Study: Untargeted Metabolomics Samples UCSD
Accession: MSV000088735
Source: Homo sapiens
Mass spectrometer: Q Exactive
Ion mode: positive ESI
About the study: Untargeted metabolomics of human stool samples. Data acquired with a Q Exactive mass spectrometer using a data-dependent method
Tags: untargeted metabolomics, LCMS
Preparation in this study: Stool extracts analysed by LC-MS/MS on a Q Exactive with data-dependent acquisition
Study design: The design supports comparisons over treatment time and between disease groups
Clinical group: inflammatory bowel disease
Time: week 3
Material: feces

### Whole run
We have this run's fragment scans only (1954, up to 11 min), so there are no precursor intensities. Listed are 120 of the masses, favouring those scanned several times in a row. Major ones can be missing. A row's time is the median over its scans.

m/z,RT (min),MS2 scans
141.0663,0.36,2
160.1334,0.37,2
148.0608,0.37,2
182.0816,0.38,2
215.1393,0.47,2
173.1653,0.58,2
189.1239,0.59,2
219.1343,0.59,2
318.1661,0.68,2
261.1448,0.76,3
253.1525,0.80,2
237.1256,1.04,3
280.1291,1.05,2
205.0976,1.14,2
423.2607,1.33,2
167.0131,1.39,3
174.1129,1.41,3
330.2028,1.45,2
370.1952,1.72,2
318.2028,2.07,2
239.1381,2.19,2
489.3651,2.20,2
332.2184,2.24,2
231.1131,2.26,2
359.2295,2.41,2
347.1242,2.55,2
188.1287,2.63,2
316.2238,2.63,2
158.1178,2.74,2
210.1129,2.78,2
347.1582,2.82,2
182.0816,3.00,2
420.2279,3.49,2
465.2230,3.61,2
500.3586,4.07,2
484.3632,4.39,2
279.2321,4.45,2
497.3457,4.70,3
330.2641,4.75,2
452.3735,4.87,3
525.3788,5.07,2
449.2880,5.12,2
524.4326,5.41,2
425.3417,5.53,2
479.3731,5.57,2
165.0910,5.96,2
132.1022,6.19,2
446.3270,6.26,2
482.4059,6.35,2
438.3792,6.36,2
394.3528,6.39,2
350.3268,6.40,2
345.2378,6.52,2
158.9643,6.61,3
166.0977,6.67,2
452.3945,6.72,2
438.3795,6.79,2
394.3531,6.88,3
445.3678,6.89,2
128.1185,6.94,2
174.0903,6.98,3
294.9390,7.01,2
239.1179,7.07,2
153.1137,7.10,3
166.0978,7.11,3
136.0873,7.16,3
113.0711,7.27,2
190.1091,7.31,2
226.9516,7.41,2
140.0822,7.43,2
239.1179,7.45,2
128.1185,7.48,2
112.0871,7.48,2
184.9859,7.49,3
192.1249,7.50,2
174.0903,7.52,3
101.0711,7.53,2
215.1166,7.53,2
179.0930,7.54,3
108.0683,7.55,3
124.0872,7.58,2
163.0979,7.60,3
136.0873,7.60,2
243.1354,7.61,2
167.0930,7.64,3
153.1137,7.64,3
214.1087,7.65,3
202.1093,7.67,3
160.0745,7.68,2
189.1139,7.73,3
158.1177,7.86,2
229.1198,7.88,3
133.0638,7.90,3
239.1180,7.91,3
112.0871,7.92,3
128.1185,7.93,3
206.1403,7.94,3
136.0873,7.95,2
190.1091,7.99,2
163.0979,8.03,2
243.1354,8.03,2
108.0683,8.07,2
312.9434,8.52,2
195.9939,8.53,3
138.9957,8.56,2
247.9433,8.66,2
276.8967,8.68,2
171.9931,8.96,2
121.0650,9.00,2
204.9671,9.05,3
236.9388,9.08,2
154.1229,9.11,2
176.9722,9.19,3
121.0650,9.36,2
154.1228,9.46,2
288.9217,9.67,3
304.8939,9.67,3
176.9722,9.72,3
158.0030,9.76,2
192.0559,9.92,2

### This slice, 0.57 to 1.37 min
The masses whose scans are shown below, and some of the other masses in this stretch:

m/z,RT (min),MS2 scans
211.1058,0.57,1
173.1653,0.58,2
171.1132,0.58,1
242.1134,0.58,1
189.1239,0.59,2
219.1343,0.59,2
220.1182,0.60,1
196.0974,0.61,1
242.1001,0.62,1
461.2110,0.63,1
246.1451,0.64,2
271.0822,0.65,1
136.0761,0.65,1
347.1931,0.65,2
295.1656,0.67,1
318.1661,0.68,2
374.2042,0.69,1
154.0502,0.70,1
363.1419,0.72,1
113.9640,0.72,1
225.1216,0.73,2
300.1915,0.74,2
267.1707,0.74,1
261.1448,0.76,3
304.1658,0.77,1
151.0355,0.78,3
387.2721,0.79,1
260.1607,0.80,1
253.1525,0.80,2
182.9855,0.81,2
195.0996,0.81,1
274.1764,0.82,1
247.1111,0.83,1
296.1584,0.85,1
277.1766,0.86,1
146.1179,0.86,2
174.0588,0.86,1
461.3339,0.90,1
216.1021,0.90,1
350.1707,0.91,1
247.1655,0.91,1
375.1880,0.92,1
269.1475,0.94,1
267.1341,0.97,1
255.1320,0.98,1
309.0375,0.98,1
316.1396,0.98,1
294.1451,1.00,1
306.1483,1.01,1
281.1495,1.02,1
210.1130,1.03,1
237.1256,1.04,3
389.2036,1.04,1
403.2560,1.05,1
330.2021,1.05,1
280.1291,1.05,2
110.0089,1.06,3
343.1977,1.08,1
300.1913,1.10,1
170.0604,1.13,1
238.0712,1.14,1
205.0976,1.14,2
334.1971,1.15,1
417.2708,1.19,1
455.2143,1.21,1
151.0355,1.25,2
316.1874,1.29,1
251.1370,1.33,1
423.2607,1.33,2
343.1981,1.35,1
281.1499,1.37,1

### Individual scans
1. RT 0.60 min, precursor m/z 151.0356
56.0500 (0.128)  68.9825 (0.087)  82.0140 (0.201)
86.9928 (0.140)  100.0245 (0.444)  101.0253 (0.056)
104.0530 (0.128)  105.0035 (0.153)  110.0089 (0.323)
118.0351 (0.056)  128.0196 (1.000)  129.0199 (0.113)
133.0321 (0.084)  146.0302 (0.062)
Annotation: Reads as magnesium adduct ion (MgC5H7N2O2+). Estimated probability 0.79.

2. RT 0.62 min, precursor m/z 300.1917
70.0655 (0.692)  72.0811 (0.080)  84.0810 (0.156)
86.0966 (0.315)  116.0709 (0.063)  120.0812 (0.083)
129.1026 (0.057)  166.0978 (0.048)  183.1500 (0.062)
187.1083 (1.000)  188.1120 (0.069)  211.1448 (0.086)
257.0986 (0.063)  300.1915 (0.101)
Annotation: C14H26N3O4+; most likely C14H25N3O4 as [M+H]+. No structure assigned. Estimated probability 0.97.
Chance of each structure for C14H25N3O4 [M+H]+:
- 16% Ile-Pro-Ala, CCC(C)C(N)C(=O)N1CCCC1C(=O)NC(C)C(=O)O
- 11% Leu-Pro-Ala, CC(C)CC(N)C(=O)N1CCCC1C(=O)NC(C)C(=O)O
- 73% something else

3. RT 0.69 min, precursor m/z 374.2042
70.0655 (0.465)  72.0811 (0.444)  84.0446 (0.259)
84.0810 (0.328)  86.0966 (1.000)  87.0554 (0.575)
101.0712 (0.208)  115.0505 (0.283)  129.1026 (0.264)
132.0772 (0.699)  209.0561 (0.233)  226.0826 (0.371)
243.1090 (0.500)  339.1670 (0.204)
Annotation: C15H28N5O6+; most likely C15H27N5O6 as [M+H]+. No structure assigned. Estimated probability 0.98. Likely class: Polypeptides.
Chance of each structure for C15H27N5O6 [M+H]+:
- 9% Asn-Gln-Ile, CCC(C)C(NC(=O)C(CCC(N)=O)NC(=O)C(N)CC(N)=O)C(=O)O
- 7% Asn-Gln-Leu, CC(C)CC(NC(=O)C(CCC(N)=O)NC(=O)C(N)CC(N)=O)C(=O)O
- 84% something else

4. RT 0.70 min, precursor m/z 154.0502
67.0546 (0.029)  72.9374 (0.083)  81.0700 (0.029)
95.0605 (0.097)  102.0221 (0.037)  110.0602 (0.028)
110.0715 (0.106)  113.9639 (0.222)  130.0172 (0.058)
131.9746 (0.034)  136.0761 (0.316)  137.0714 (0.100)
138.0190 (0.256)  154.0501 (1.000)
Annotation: Tentative composition C7H8NO3+.

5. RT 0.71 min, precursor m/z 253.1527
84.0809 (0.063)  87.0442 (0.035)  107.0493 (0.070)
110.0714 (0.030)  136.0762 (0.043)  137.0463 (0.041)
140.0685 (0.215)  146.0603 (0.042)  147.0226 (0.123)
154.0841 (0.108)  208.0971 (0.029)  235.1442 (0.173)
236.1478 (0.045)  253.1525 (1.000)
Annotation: C11H22N2NaO3+; most likely C11H22N2O3 as [M+Na]+. No structure assigned. Estimated probability 0.93. Likely class: Carboxylic acids and derivatives. A better scan would help confirm this.
Chance of each structure for C11H22N2O3 [M+Na]+:
- 6% Leucylvaline, CC(C)CC(N)C(=O)NC(C(=O)O)C(C)C
- 6% Valylleucine, CC(C)CC(NC(=O)C(N)C(C)C)C(=O)O
- 5% ValylIsoleucine, CCC(C)C(NC(=O)C(N)C(C)C)C(=O)O
- 83% something else

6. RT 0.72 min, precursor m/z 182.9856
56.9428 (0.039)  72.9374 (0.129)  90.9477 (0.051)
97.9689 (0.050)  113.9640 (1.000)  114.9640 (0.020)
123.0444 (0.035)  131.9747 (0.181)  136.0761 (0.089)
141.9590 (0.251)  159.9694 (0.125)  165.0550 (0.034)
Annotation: Reads as inorganic or metal-containing ion. Estimated probability 0.80.

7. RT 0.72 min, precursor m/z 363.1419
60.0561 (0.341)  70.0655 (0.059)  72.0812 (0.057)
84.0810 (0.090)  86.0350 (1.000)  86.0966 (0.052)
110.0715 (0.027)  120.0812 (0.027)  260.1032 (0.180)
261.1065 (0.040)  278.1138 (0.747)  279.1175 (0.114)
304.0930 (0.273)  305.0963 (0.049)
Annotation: By mass alone: 86.0966 C5H12N+, 84.0810 C5H10N+, 72.0812 C4H10N+, 70.0655 C4H8N+.

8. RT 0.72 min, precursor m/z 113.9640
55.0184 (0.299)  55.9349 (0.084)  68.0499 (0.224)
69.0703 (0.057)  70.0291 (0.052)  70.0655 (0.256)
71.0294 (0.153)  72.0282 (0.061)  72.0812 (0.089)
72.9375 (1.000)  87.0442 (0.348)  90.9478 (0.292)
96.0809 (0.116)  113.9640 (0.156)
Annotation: Reads as iron adduct ion (FeC2H4NO+). Estimated probability 0.97.

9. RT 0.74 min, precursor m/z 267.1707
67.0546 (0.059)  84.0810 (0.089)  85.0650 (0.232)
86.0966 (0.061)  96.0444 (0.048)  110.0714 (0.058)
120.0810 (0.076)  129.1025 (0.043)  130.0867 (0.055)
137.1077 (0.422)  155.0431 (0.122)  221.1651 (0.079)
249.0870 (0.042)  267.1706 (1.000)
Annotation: Precursor loses CH2O2 to 221.1651. C14H23N2O3+; most likely C14H22N2O3 as [M+H]+. No structure assigned. Estimated probability 0.80.
Chance of each structure for C14H19NO3 [M+NH4]+:
- 14% 2-pentanamido-3-phenylpropanoic acid, CCCCC(=O)NC(Cc1ccccc1)C(=O)O
- 86% something else

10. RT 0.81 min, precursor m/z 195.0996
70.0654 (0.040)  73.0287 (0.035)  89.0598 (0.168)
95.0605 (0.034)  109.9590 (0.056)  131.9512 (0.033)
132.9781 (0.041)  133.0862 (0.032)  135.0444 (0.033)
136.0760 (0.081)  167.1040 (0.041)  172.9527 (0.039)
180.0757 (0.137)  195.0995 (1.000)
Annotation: Precursor loses CO to 167.1040. By mass alone: 136.0760 C8H10NO+, 133.0862 C6H13O3+, 89.0598 C4H9O2+, 73.0287 C3H5O2+, 70.0654 C4H8N+.

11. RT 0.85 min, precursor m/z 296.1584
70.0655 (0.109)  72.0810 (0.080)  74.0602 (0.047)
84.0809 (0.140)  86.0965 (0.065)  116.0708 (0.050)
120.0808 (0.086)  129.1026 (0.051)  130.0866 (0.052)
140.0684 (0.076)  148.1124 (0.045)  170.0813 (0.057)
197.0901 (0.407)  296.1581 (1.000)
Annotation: C12H23N3NaO4+; most likely C12H23N3O4 as [M+Na]+. No structure assigned. Estimated probability 0.92.

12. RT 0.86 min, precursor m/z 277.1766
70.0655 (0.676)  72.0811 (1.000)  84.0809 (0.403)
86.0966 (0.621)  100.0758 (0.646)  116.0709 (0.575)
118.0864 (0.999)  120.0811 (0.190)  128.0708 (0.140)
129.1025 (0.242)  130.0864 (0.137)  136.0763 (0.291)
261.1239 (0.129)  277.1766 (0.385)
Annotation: C12H25N2O5+; most likely C12H24N2O5 as [M+H]+. No structure assigned. Estimated probability 0.93. Likely class: Carboxylic acids and derivatives.

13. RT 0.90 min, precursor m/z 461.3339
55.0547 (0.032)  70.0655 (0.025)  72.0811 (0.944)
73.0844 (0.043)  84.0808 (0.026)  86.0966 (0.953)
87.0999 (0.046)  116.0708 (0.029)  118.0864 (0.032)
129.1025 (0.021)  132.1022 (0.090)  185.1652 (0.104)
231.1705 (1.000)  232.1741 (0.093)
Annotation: Ion formula C22H45N4O6+; adduct and structure open. Estimated probability 0.98. Likely class: Carboxylic acids and derivatives.

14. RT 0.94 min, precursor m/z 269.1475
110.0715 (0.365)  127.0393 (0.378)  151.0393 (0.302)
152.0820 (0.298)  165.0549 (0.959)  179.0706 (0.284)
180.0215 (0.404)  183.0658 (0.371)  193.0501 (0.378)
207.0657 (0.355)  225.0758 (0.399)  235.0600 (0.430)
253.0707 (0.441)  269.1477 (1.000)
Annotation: C11H22N2NaO4+; most likely C11H22N2O4 as [M+Na]+. No structure assigned. This ion alone may not settle the call. Estimated probability 0.93.

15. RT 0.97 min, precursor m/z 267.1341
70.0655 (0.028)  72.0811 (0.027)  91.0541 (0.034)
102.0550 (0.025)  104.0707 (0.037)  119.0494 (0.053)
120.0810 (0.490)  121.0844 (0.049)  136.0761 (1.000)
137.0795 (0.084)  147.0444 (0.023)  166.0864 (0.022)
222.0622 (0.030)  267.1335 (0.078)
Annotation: [M+H]+ of C13H18N2O4; a weak lead is 2-(2-aminobutanoylamino)-3-(4-hydroxyphenyl)propanoic acid, CCC(N)C(=O)NC(Cc1ccc(O)cc1)C(=O)O or something close to it. Estimated probability 0.52. Likely class: Carboxylic acids and derivatives.

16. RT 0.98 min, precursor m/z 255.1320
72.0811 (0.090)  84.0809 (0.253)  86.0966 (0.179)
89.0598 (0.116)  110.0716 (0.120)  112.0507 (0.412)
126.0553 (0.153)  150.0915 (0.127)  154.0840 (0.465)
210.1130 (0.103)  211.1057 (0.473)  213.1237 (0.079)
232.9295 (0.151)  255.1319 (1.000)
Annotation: C10H20N2NaO4+; most likely C10H20N2O4 as [M+Na]+. No structure assigned. Estimated probability 0.77. Likely class: Carboxylic acids and derivatives. A better scan would help confirm this.

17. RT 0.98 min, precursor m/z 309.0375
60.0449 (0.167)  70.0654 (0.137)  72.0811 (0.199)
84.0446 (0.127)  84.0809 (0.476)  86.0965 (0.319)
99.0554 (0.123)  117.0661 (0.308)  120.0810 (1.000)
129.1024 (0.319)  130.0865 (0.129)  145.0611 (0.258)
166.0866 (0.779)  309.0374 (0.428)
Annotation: By mass alone: 145.0611 C5H9N2O3+, 117.0661 C4H9N2O2+, 86.0965 C5H12N+, 84.0809 C5H10N+, 72.0811 C4H10N+.

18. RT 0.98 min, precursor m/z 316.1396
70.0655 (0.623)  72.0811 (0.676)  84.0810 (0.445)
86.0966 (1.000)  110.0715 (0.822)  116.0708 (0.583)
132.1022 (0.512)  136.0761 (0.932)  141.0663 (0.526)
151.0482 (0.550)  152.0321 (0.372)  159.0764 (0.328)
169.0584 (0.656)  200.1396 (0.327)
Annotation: Precursor loses C6H12O6 to 136.0761. By mass alone: 136.0761 C8H10NO+, 110.0715 C5H8N3+, 86.0966 C5H12N+, 72.0811 C4H10N+, 70.0655 C4H8N+.

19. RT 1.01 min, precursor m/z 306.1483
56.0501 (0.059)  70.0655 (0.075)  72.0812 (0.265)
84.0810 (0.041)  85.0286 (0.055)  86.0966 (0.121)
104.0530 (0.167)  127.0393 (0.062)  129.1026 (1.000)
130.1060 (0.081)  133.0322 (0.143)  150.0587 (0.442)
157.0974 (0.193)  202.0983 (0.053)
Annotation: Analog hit: a known compound | CSCCC(NC(=O)C(N)C(C)C)C(=O)O | [M+H]+ | delta +57.0215 | +C2H3NO. So [M+H]+ of C12H23N3O4S. The formula is firmer than the structure.

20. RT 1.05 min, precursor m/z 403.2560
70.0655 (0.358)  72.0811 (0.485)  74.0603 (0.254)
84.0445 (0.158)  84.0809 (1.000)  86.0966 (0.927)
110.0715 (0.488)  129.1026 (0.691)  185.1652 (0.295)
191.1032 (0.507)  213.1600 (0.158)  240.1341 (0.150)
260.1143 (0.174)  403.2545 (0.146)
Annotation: C18H35N4O6+; most likely C18H34N4O6 as [M+H]+. No structure assigned. Estimated probability 0.82.

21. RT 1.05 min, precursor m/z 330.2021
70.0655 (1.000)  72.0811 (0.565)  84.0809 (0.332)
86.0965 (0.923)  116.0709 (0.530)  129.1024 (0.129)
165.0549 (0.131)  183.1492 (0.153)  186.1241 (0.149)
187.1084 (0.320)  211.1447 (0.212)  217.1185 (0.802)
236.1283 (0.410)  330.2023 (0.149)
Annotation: C15H28N3O5+; most likely C15H27N3O5 as [M+H]+. No structure assigned. Estimated probability 0.97. Likely class: Carboxylic acids and derivatives.

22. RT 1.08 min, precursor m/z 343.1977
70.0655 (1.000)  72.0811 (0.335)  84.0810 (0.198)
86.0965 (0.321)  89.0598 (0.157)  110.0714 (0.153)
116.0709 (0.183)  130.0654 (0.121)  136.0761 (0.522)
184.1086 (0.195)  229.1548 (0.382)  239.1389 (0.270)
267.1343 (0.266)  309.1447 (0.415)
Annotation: C15H27N4O5+; most likely C15H26N4O5 as [M+H]+. No structure assigned. Estimated probability 0.95.

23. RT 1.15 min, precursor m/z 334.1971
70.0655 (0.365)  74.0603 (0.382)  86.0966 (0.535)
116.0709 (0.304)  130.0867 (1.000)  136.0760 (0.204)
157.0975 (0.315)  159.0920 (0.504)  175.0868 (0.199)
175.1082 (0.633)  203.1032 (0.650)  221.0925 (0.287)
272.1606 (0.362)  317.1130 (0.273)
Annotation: Ion formula C14H28N3O6+; adduct and structure open. Estimated probability 0.98.

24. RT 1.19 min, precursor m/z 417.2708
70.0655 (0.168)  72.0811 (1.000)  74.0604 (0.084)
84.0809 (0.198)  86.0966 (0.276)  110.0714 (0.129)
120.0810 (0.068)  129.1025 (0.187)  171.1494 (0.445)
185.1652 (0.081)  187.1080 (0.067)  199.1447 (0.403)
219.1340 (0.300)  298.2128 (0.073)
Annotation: C19H37N4O6+; most likely C19H36N4O6 as [M+H]+. No structure assigned. Estimated probability 0.94. Likely class: Polypeptides.
Chance of each structure for C19H36N4O6 [M+H]+:
- 8% CCC(C)C(NC(=O)C(NC(=O)C(N)C(C)C)C(C)C)C(=O)NC(CO)C(=O)O (in silico)
- 3% CC(C)CC(NC(=O)C(NC(=O)C(N)C(C)C)C(C)C)C(=O)NC(CO)C(=O)O (in silico)
- 89% something else

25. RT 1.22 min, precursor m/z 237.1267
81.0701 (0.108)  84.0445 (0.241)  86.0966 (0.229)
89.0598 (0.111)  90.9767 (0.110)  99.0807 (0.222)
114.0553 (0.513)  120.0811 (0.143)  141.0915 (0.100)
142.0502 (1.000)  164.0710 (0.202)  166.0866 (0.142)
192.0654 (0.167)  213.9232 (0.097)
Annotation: By mass alone: 99.0807 C6H11O+, 89.0598 C4H9O2+, 86.0966 C5H12N+, 81.0701 C6H9+.

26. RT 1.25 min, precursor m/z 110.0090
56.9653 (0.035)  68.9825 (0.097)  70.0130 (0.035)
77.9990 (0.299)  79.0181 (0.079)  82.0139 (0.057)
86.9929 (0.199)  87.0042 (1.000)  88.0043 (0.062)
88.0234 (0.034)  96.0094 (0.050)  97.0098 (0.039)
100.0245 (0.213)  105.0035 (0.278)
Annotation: Reads as magnesium adduct ion (MgC3H4NO2+). Estimated probability 0.94.

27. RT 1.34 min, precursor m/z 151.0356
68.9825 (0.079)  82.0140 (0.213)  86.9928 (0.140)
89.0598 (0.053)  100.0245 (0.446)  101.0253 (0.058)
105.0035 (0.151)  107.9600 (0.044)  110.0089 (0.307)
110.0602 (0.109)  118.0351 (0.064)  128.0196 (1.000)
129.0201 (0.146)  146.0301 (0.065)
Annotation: Reads as magnesium adduct ion (MgC5H7N2O2+). Estimated probability 0.79.

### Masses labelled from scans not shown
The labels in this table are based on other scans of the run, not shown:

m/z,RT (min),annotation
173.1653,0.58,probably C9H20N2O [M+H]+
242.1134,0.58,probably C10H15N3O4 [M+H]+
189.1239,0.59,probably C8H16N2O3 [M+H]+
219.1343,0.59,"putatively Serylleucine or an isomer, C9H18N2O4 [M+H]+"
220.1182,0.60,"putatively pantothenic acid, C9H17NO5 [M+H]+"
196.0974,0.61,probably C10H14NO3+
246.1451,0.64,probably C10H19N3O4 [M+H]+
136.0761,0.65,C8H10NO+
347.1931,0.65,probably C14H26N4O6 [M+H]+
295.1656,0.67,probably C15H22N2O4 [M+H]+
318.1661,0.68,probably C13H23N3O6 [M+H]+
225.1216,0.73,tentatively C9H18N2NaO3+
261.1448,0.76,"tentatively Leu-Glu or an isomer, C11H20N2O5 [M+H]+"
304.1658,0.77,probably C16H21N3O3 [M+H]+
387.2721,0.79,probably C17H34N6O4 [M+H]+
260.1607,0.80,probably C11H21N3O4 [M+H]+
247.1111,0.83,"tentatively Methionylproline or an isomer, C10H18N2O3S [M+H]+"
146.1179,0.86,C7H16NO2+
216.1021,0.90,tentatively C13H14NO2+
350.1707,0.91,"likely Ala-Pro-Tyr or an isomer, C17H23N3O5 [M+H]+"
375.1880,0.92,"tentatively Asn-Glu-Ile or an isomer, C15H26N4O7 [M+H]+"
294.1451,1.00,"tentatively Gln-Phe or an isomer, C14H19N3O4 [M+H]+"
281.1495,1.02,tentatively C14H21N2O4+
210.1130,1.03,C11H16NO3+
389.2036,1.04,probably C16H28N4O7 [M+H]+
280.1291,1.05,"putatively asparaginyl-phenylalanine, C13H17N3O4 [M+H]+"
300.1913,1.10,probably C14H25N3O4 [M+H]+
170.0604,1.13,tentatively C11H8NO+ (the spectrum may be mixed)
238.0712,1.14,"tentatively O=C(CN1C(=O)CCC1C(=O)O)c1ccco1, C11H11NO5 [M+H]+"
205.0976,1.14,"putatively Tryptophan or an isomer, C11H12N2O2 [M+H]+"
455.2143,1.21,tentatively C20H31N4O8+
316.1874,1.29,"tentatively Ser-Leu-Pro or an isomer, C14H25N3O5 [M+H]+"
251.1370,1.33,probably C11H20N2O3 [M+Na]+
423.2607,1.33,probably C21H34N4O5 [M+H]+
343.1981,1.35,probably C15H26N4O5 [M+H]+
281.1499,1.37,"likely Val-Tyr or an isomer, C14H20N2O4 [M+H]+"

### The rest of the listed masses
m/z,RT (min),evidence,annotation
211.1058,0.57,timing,probably [M+Na]+ of the molecule that gives 189.1239 (C8H16N2O3)
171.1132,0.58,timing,probably [M+H-H2O]+ of the molecule that gives 189.1239 (C8H16N2O3)
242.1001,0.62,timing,probably [M+Na]+ of the molecule that gives 220.1182 (putatively pantothenic acid)
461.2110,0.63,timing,probably [2M+Na]+ of the molecule that gives 220.1182 (putatively pantothenic acid)
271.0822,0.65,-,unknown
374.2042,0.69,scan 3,probably C15H27N5O6 [M+H]+
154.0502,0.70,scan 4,tentatively C7H8NO3+
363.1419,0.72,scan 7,unknown
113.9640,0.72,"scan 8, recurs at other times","probably an iron adduct ion (perhaps background, or a peak's tail)"
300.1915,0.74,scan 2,probably C14H25N3O4 [M+H]+
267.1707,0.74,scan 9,probably C14H22N2O3 [M+H]+
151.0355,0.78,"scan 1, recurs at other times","probably a magnesium adduct ion (perhaps background, or a peak's tail)"
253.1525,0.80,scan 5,probably C11H22N2O3 [M+Na]+
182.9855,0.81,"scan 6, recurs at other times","probably an inorganic or metal-containing ion (perhaps background, or a peak's tail)"
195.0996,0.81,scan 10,unknown
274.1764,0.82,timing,probably [M+H]+ of the molecule that gives 296.1584 (C12H23N3O4)
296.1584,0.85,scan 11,probably C12H23N3O4 [M+Na]+
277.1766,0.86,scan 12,probably C12H24N2O5 [M+H]+
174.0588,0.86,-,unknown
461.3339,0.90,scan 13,C22H45N4O6+
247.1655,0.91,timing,probably [M+H]+ of the molecule that gives 269.1475 (C11H22N2O4)
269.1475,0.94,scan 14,probably C11H22N2O4 [M+Na]+
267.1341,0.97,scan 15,"tentatively 2-(2-aminobutanoylamino)-3-(4-hydroxyphenyl)propanoic acid or an isomer, C13H18N2O4 [M+H]+"
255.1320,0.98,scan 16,probably C10H20N2O4 [M+Na]+
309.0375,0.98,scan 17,unknown
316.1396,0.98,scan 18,unknown
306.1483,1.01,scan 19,probably C12H23N3O4S [M+H]+
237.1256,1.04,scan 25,unknown
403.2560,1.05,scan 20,probably C18H34N4O6 [M+H]+
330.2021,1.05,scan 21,probably C15H27N3O5 [M+H]+
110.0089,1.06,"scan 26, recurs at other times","probably a magnesium adduct ion (perhaps background, or a peak's tail)"
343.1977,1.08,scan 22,probably C15H26N4O5 [M+H]+
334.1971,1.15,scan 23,C14H28N3O6+
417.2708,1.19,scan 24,probably C19H36N4O6 [M+H]+
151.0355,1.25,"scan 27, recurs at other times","probably a magnesium adduct ion (perhaps background, or a peak's tail)"

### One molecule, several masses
- At 0.59 min, 3 masses probably come from one molecule, C8H16N2O3: 189.1239 [M+H]+, 211.1058 [M+Na]+ and 171.1132 [M+H-H2O]+.
- At 0.60 min, 3 masses probably come from one molecule, putatively pantothenic acid (C9H17NO5): 220.1182 [M+H]+, 242.1001 [M+Na]+ and 461.2110 [2M+Na]+.
- At 0.85 min, 2 masses probably come from one molecule, C12H23N3O4: 296.1584 [M+Na]+ and 274.1764 [M+H]+.
- At 0.94 min, 2 masses probably come from one molecule, C11H22N2O4: 269.1475 [M+Na]+ and 247.1655 [M+H]+.